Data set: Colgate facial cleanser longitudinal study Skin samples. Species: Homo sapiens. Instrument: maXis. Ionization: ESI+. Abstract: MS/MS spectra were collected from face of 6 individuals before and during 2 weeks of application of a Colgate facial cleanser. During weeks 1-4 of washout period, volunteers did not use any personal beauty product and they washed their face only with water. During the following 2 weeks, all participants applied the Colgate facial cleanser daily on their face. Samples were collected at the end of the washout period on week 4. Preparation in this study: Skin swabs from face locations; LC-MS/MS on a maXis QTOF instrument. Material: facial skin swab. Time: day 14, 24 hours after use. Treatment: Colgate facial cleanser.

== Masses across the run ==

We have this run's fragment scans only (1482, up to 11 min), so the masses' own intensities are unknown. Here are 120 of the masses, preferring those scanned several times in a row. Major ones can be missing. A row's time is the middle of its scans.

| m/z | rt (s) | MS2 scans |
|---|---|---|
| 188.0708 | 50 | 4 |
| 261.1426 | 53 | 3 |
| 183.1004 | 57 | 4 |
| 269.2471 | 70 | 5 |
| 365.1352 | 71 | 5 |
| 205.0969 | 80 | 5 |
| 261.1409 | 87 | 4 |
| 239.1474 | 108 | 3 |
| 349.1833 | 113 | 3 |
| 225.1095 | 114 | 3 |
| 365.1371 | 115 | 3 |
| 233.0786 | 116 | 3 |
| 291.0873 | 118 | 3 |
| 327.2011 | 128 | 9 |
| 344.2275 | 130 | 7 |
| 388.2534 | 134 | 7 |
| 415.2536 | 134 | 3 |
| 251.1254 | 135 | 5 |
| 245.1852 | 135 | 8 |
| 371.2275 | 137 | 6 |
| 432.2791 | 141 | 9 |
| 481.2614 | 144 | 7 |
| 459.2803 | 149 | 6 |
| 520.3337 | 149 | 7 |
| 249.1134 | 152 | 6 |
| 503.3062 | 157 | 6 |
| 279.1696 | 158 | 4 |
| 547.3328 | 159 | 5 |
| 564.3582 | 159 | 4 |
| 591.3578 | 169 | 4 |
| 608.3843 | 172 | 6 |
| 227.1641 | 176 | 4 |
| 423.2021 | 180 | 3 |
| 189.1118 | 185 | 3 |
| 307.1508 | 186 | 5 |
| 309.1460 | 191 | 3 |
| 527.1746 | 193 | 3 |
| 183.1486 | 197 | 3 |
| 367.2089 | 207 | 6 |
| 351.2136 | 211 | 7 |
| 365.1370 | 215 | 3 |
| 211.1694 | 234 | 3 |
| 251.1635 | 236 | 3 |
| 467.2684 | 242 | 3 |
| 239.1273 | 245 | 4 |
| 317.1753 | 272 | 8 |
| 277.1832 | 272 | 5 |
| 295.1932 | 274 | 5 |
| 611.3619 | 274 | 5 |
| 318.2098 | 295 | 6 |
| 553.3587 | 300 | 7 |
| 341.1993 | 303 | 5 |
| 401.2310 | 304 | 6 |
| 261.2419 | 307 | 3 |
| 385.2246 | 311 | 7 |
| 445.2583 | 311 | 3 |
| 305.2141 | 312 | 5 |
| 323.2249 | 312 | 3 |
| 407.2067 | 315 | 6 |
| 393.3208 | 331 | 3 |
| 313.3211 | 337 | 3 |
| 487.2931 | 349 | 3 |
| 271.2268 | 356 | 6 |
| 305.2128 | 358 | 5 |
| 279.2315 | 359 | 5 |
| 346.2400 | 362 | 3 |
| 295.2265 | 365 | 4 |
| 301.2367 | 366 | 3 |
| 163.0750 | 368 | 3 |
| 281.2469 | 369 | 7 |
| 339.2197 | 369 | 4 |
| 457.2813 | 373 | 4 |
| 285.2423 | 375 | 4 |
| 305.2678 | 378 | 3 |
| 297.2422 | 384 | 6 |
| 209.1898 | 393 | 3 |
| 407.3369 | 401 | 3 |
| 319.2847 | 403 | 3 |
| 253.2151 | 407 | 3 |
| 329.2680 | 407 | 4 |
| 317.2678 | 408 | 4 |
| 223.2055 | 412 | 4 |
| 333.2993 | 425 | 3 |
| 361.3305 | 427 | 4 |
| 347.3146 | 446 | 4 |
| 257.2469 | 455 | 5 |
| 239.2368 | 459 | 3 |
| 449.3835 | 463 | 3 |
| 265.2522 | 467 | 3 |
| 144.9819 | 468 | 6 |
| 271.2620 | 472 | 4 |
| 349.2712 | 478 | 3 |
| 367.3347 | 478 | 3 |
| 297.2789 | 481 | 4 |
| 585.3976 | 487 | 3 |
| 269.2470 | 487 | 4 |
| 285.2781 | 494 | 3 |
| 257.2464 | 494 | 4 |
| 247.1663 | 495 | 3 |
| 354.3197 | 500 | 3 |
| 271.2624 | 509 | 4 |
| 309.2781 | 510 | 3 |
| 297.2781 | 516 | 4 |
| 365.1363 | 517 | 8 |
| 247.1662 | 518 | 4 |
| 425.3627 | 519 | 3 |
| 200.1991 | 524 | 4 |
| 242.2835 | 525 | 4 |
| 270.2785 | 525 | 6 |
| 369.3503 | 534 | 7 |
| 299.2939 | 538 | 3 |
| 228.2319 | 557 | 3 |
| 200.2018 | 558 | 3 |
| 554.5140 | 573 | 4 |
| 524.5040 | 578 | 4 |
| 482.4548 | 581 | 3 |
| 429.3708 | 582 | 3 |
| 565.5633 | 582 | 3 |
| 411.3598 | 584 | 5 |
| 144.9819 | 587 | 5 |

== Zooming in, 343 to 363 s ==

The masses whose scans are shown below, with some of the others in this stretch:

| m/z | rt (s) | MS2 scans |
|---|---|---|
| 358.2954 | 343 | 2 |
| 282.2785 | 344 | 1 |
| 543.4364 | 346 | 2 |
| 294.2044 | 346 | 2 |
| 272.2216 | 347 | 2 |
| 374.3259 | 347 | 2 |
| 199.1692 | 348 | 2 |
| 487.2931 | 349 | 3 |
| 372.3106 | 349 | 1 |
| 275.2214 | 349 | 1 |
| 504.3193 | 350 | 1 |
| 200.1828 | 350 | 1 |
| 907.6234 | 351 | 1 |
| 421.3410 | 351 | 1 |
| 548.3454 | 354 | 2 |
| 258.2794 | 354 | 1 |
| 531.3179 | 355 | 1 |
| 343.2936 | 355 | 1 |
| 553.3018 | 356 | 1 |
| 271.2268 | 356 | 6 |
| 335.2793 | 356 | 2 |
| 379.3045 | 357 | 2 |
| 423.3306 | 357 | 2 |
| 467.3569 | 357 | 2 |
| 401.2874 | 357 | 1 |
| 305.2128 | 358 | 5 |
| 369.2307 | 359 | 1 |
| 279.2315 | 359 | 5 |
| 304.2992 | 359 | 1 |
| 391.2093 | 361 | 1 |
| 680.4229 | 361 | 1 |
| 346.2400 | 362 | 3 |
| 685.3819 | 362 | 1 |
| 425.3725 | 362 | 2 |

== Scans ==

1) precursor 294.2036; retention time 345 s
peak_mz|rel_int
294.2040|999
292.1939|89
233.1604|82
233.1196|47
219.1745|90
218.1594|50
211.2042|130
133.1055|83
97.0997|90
Tentative composition C17H28NO3+. A better scan would help confirm this.

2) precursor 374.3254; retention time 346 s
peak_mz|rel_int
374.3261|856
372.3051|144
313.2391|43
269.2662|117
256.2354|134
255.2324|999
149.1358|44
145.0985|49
Tentative composition C21H44NO4+. A better scan would help confirm this.
Peaks:
- 374.3261: C21H44NO4+ precursor
- 255.2324: C16H31O2+ (loss of C5H13NO2)

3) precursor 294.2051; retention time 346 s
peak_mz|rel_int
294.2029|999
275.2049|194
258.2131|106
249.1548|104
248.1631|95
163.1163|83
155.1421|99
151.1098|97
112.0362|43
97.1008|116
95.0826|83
Losses from the precursor: C2H6O to 248.1631. Small ions: 97.1008 C7H13+.

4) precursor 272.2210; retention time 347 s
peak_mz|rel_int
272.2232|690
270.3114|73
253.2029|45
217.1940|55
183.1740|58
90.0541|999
Tentatively N-Dodecanoyl-N-methylglycine, CCCCCCCCCCCC(=O)N(C)CC(=O)O or a related isomer (C15H29NO3, [M+H]+). Class: Carboxylic acids and derivatives.
Peaks:
- 272.2232: C15H30NO3+ precursor
- 183.1740: C12H23O+ (loss of C3H7NO2)
- 90.0541: C3H8NO2+ (loss of C12H22O)

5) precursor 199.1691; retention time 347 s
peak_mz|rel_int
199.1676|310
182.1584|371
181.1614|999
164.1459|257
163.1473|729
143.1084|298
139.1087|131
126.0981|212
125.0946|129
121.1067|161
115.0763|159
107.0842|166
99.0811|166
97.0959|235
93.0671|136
The ion is C12H23O2+. A better scan would help confirm this.

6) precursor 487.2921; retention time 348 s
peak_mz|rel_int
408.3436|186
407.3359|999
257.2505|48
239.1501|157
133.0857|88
Tentative composition C22H47O9S+. This ion alone may not settle the call.
Peaks:
- 407.3359: C22H47O6+ (loss of SO3)
- 239.1501: C10H23O6+
- 133.0857: C6H13O3+

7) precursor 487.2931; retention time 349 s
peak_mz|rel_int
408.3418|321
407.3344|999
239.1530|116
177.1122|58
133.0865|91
Likely C12-alkyl-5-ethoxy-sulfate, CCCCCCCCCCCCOCCOCCOCCOCCOCCOS(=O)(=O)O or a close isomer (C22H46O9S, [M+H]+). Class: Organic sulfuric acids and derivatives. A better scan would help confirm this.
Peaks:
- 407.3344: C22H47O6+ (loss of SO3)
- 177.1122: C8H17O4+
- 133.0865: C6H13O3+

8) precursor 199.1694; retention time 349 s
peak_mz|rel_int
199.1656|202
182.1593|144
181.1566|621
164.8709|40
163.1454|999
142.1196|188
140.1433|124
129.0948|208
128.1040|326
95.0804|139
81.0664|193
The ion is C12H23O2+. A better scan would help confirm this.

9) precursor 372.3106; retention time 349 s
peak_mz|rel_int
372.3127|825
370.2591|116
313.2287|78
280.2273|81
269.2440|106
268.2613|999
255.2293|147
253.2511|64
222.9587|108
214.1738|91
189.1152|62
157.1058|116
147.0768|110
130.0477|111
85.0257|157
Tentative composition C21H42NO4+.
Peaks:
- 372.3127: C21H42NO4+ precursor
- 268.2613: C17H34NO+ (loss of C4H8O3)
- 253.2511: C17H33O+ (loss of C4H9NO3)

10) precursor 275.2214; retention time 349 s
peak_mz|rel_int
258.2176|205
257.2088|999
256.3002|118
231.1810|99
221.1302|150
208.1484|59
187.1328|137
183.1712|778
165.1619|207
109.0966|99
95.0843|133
Lipid MG 12:0 (C15H30O4, [M+H]+); chains and positions are not fixed. A better scan would help confirm this.
Peaks:
- 257.2088: C15H29O3+ (loss of H2O)
- 187.1328: C10H19O3+ (loss of C5H12O)
- 95.0843: C7H11+

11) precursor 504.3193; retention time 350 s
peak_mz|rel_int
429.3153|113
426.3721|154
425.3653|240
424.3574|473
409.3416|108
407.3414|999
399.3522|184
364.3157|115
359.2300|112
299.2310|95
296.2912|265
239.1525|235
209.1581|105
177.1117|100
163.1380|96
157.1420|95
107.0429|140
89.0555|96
Elutes with scan 7, and together they fit one molecule, C22H46O9S, as [M+H]+ there and [M+NH4]+ here. The ion is then C22H50NO9S+.

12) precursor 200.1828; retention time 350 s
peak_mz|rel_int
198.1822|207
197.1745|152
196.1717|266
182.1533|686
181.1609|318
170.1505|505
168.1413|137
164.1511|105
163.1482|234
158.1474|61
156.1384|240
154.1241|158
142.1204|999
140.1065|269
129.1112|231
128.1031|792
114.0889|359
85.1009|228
Not annotated.

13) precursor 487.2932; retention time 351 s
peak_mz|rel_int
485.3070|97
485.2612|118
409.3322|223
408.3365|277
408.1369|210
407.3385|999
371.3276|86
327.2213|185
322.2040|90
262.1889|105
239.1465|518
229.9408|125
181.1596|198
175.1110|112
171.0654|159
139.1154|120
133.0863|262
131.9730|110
Likely C12-alkyl-5-ethoxy-sulfate, CCCCCCCCCCCCOCCOCCOCCOCCOCCOS(=O)(=O)O or a close isomer (C22H46O9S, [M+H]+). Class: Organic sulfuric acids and derivatives. A better scan would help confirm this.
Peaks:
- 407.3385: C22H47O6+ (loss of SO3)
- 181.1596: C12H21O+
- 175.1110: C12H15O+
- 171.0654: C8H11O4+
- 133.0863: C6H13O3+

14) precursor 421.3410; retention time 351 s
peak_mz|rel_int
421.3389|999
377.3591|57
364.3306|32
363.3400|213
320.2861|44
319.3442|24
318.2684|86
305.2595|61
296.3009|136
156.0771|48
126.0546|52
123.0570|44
Tentative composition C23H46N2NaO3+. A better scan would help confirm this.

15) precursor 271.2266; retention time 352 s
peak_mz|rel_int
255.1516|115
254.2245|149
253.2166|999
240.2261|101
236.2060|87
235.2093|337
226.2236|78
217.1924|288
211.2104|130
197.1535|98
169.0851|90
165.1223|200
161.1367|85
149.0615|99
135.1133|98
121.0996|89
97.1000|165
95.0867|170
Ion C16H31O3+, likely [M+H]+ of C16H30O3; structure open.

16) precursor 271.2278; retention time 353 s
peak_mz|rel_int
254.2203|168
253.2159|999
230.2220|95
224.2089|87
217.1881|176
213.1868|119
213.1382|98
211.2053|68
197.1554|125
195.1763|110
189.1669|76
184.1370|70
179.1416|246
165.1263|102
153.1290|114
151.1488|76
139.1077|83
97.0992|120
The ion is C16H31O3+. A better scan would help confirm this.

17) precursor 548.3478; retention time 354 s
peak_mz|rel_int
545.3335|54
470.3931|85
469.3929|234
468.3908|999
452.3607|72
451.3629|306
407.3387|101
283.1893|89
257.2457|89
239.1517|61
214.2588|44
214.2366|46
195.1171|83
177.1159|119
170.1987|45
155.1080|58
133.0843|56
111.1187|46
Tentative composition C24H54NO10S+.

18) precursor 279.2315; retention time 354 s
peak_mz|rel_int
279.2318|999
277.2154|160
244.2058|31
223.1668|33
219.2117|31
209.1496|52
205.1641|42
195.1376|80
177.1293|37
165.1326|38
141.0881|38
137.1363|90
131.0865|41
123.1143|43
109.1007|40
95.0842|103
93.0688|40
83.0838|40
The ion is C18H31O2+.

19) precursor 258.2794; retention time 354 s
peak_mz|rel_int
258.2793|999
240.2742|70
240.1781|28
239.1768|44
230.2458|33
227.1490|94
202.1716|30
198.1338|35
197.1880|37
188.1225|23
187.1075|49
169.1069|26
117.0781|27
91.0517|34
Tentative composition C16H36NO+. A better scan would help confirm this.

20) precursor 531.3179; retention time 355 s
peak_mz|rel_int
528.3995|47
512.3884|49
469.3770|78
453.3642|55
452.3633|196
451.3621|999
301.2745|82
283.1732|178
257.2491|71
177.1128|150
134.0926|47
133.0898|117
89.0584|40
Tentatively CCCCCCCCCCCCOCCOCCOCCOCCOCCOCCOS(=O)(=O)O or a related isomer (C24H50O10S, [M+H]+). Class: Organic sulfuric acids and derivatives.
Peaks:
- 451.3621: C24H51O7+ (loss of SO3)
- 301.2745: C18H37O3+
- 257.2491: C16H33O2+
- 177.1128: C8H17O4+
- 89.0584: C4H9O2+

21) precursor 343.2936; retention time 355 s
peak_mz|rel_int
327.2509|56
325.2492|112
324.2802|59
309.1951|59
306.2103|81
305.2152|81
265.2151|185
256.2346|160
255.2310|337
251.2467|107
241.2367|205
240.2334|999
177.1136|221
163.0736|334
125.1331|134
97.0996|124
Tentative composition C19H39N2O3+. Class: Carboxylic acids and derivatives.
Peaks:
- 265.2151: C17H29O2+
- 255.2310: C16H31O2+ (loss of C3H8N2O)
- 251.2467: C16H31N2+ (loss of C3H8O3)
- 240.2334: C15H30NO+ (loss of C4H9NO2)
- 125.1331: C9H17+

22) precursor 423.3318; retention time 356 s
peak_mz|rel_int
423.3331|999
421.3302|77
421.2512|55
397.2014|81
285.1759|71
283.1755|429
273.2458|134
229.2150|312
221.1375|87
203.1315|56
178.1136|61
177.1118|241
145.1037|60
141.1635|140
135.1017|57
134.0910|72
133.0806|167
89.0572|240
Tentative composition C22H47O7+. A better scan would help confirm this.

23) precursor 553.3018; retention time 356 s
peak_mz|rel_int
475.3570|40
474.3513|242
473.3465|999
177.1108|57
Elutes with scan 20, and the two masses fit one molecule, C24H50O10S, as [M+H]+ there and [M+Na]+ here. Tentatively CCCCCCCCCCCCOCCOCCOCCOCCOCCOCCOS(=O)(=O)O or a related isomer (C24H50O10S, [M+Na]+). Class: Organic sulfuric acids and derivatives.
Peaks:
- 473.3465: C24H50NaO7+ (loss of SO3)
- 177.1108: C8H17O4+

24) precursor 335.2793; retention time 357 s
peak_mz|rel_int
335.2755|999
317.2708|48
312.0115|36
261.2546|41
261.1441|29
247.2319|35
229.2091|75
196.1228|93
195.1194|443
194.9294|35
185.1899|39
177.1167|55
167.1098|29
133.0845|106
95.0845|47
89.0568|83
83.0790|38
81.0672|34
Ion C18H39O5+, likely [M+H]+ of C18H38O5; structure open.

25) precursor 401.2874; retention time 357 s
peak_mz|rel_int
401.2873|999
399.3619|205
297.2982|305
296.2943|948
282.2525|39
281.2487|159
Tentative composition C20H42NaO6+. This ion alone may not settle the call.

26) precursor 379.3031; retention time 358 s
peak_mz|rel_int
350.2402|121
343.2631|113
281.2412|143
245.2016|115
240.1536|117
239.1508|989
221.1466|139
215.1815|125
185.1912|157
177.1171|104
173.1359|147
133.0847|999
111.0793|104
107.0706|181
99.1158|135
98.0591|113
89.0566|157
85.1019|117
Small ions: 107.0706 C4H11O3+, 99.1158 C7H15+, 85.1019 C6H13+.

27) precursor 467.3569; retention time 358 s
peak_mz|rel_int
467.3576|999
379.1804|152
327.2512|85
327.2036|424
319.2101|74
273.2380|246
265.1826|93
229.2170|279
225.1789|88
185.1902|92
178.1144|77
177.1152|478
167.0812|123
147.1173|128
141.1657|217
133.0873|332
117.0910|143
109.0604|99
Tentative composition C24H51O8+.

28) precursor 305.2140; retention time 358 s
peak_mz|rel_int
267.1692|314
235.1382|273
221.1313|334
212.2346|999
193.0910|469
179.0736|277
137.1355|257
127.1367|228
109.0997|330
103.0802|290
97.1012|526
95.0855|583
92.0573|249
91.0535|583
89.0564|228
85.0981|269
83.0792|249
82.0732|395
Small ions: 97.1012 C7H13+, 95.0855 C7H11+.

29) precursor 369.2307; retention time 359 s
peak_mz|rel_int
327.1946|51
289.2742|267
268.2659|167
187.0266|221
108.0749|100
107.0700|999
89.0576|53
Losses from the precursor: SO3 to 289.2742. Small ions: 107.0700 C4H11O3+.

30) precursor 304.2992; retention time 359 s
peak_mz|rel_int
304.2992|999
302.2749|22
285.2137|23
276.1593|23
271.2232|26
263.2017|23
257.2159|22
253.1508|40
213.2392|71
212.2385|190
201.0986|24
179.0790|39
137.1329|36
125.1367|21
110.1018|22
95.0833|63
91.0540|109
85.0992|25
The ion is C21H38N+.

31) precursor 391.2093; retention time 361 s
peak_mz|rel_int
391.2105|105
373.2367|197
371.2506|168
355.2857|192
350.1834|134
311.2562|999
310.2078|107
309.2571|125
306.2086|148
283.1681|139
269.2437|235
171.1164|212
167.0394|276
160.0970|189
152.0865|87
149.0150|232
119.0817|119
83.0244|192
Small ions: 171.1164 C13H15+, 83.0244 C3H3N2O+.

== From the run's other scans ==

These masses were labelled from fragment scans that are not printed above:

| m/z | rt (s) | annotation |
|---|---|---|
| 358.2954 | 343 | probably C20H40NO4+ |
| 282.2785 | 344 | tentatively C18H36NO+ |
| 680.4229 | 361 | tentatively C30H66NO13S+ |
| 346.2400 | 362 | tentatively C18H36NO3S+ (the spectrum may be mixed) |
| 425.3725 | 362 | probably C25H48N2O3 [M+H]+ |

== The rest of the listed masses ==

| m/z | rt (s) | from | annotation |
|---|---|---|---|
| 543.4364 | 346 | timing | probably [2M+H]+ of the molecule that gives 272.2216 (tentatively N-Dodecanoyl-N-methylglycine or an isomer), usually a lab contaminant |
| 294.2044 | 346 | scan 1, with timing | tentatively C17H28NO3+, though it may just be [M+Na]+ of the molecule that gives 272.2216 (tentatively N-Dodecanoyl-N-methylglycine or an isomer), usually a lab contaminant |
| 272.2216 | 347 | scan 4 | tentatively N-Dodecanoyl-N-methylglycine or an isomer, C15H29NO3 [M+H]+, usually a lab contaminant |
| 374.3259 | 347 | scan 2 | tentatively C21H44NO4+ |
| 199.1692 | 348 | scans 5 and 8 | probably C12H23O2+ |
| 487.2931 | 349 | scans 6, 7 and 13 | likely C12-alkyl-5-ethoxy-sulfate or an isomer, C22H46O9S [M+H]+, usually a lab contaminant |
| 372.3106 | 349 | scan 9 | tentatively C21H42NO4+ |
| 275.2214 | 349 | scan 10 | likely MG 12:0, C15H30O4 [M+H]+ |
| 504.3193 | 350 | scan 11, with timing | probably [M+NH4]+ of the molecule that gives 487.2931 (likely C12-alkyl-5-ethoxy-sulfate or an isomer), usually a lab contaminant |
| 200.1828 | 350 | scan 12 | not assigned |
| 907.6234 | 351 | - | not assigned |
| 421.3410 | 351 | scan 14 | tentatively C23H46N2NaO3+ |
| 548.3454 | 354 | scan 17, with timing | probably [M+NH4]+ of the molecule that gives 531.3179 (tentatively CCCCCCCCCCCCOCCOCCOCCOCCOCCOCCOS(=O)(=O)O or an isomer), usually a lab contaminant |
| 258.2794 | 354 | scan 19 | tentatively C16H36NO+ |
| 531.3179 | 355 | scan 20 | tentatively CCCCCCCCCCCCOCCOCCOCCOCCOCCOCCOS(=O)(=O)O or an isomer, C24H50O10S [M+H]+, usually a lab contaminant |
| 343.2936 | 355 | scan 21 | tentatively C19H39N2O3+ |
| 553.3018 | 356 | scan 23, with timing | probably [M+Na]+ of the molecule that gives 531.3179 (tentatively CCCCCCCCCCCCOCCOCCOCCOCCOCCOCCOS(=O)(=O)O or an isomer), usually a lab contaminant |
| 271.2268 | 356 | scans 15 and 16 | probably C16H30O3 [M+H]+ |
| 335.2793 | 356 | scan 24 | probably C18H38O5 [M+H]+ |
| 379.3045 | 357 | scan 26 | not assigned |
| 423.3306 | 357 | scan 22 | tentatively C22H47O7+ |
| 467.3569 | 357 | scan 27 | tentatively C24H51O8+ |
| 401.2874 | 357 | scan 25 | tentatively C20H42NaO6+ |
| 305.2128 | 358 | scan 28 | not assigned |
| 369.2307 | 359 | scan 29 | not assigned |
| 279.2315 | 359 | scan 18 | probably C18H31O2+ |
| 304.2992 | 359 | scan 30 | probably C21H38N+ |
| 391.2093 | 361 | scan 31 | not assigned |
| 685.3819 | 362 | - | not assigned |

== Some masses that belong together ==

- At 347 s, 2 masses probably come from one molecule, tentatively N-Dodecanoyl-N-methylglycine or an isomer (C15H29NO3), usually a lab contaminant: 272.2216 [M+H]+ and 543.4364 [2M+H]+.
- At 349 s, 2 masses probably come from one molecule, likely C12-alkyl-5-ethoxy-sulfate or an isomer (C22H46O9S), usually a lab contaminant: 487.2931 [M+H]+ and 504.3193 [M+NH4]+.
- At 355 s, 3 masses probably come from one molecule, tentatively CCCCCCCCCCCCOCCOCCOCCOCCOCCOCCOS(=O)(=O)O or an isomer (C24H50O10S), usually a lab contaminant: 531.3179 [M+H]+, 553.3018 [M+Na]+ and 548.3454 [M+NH4]+.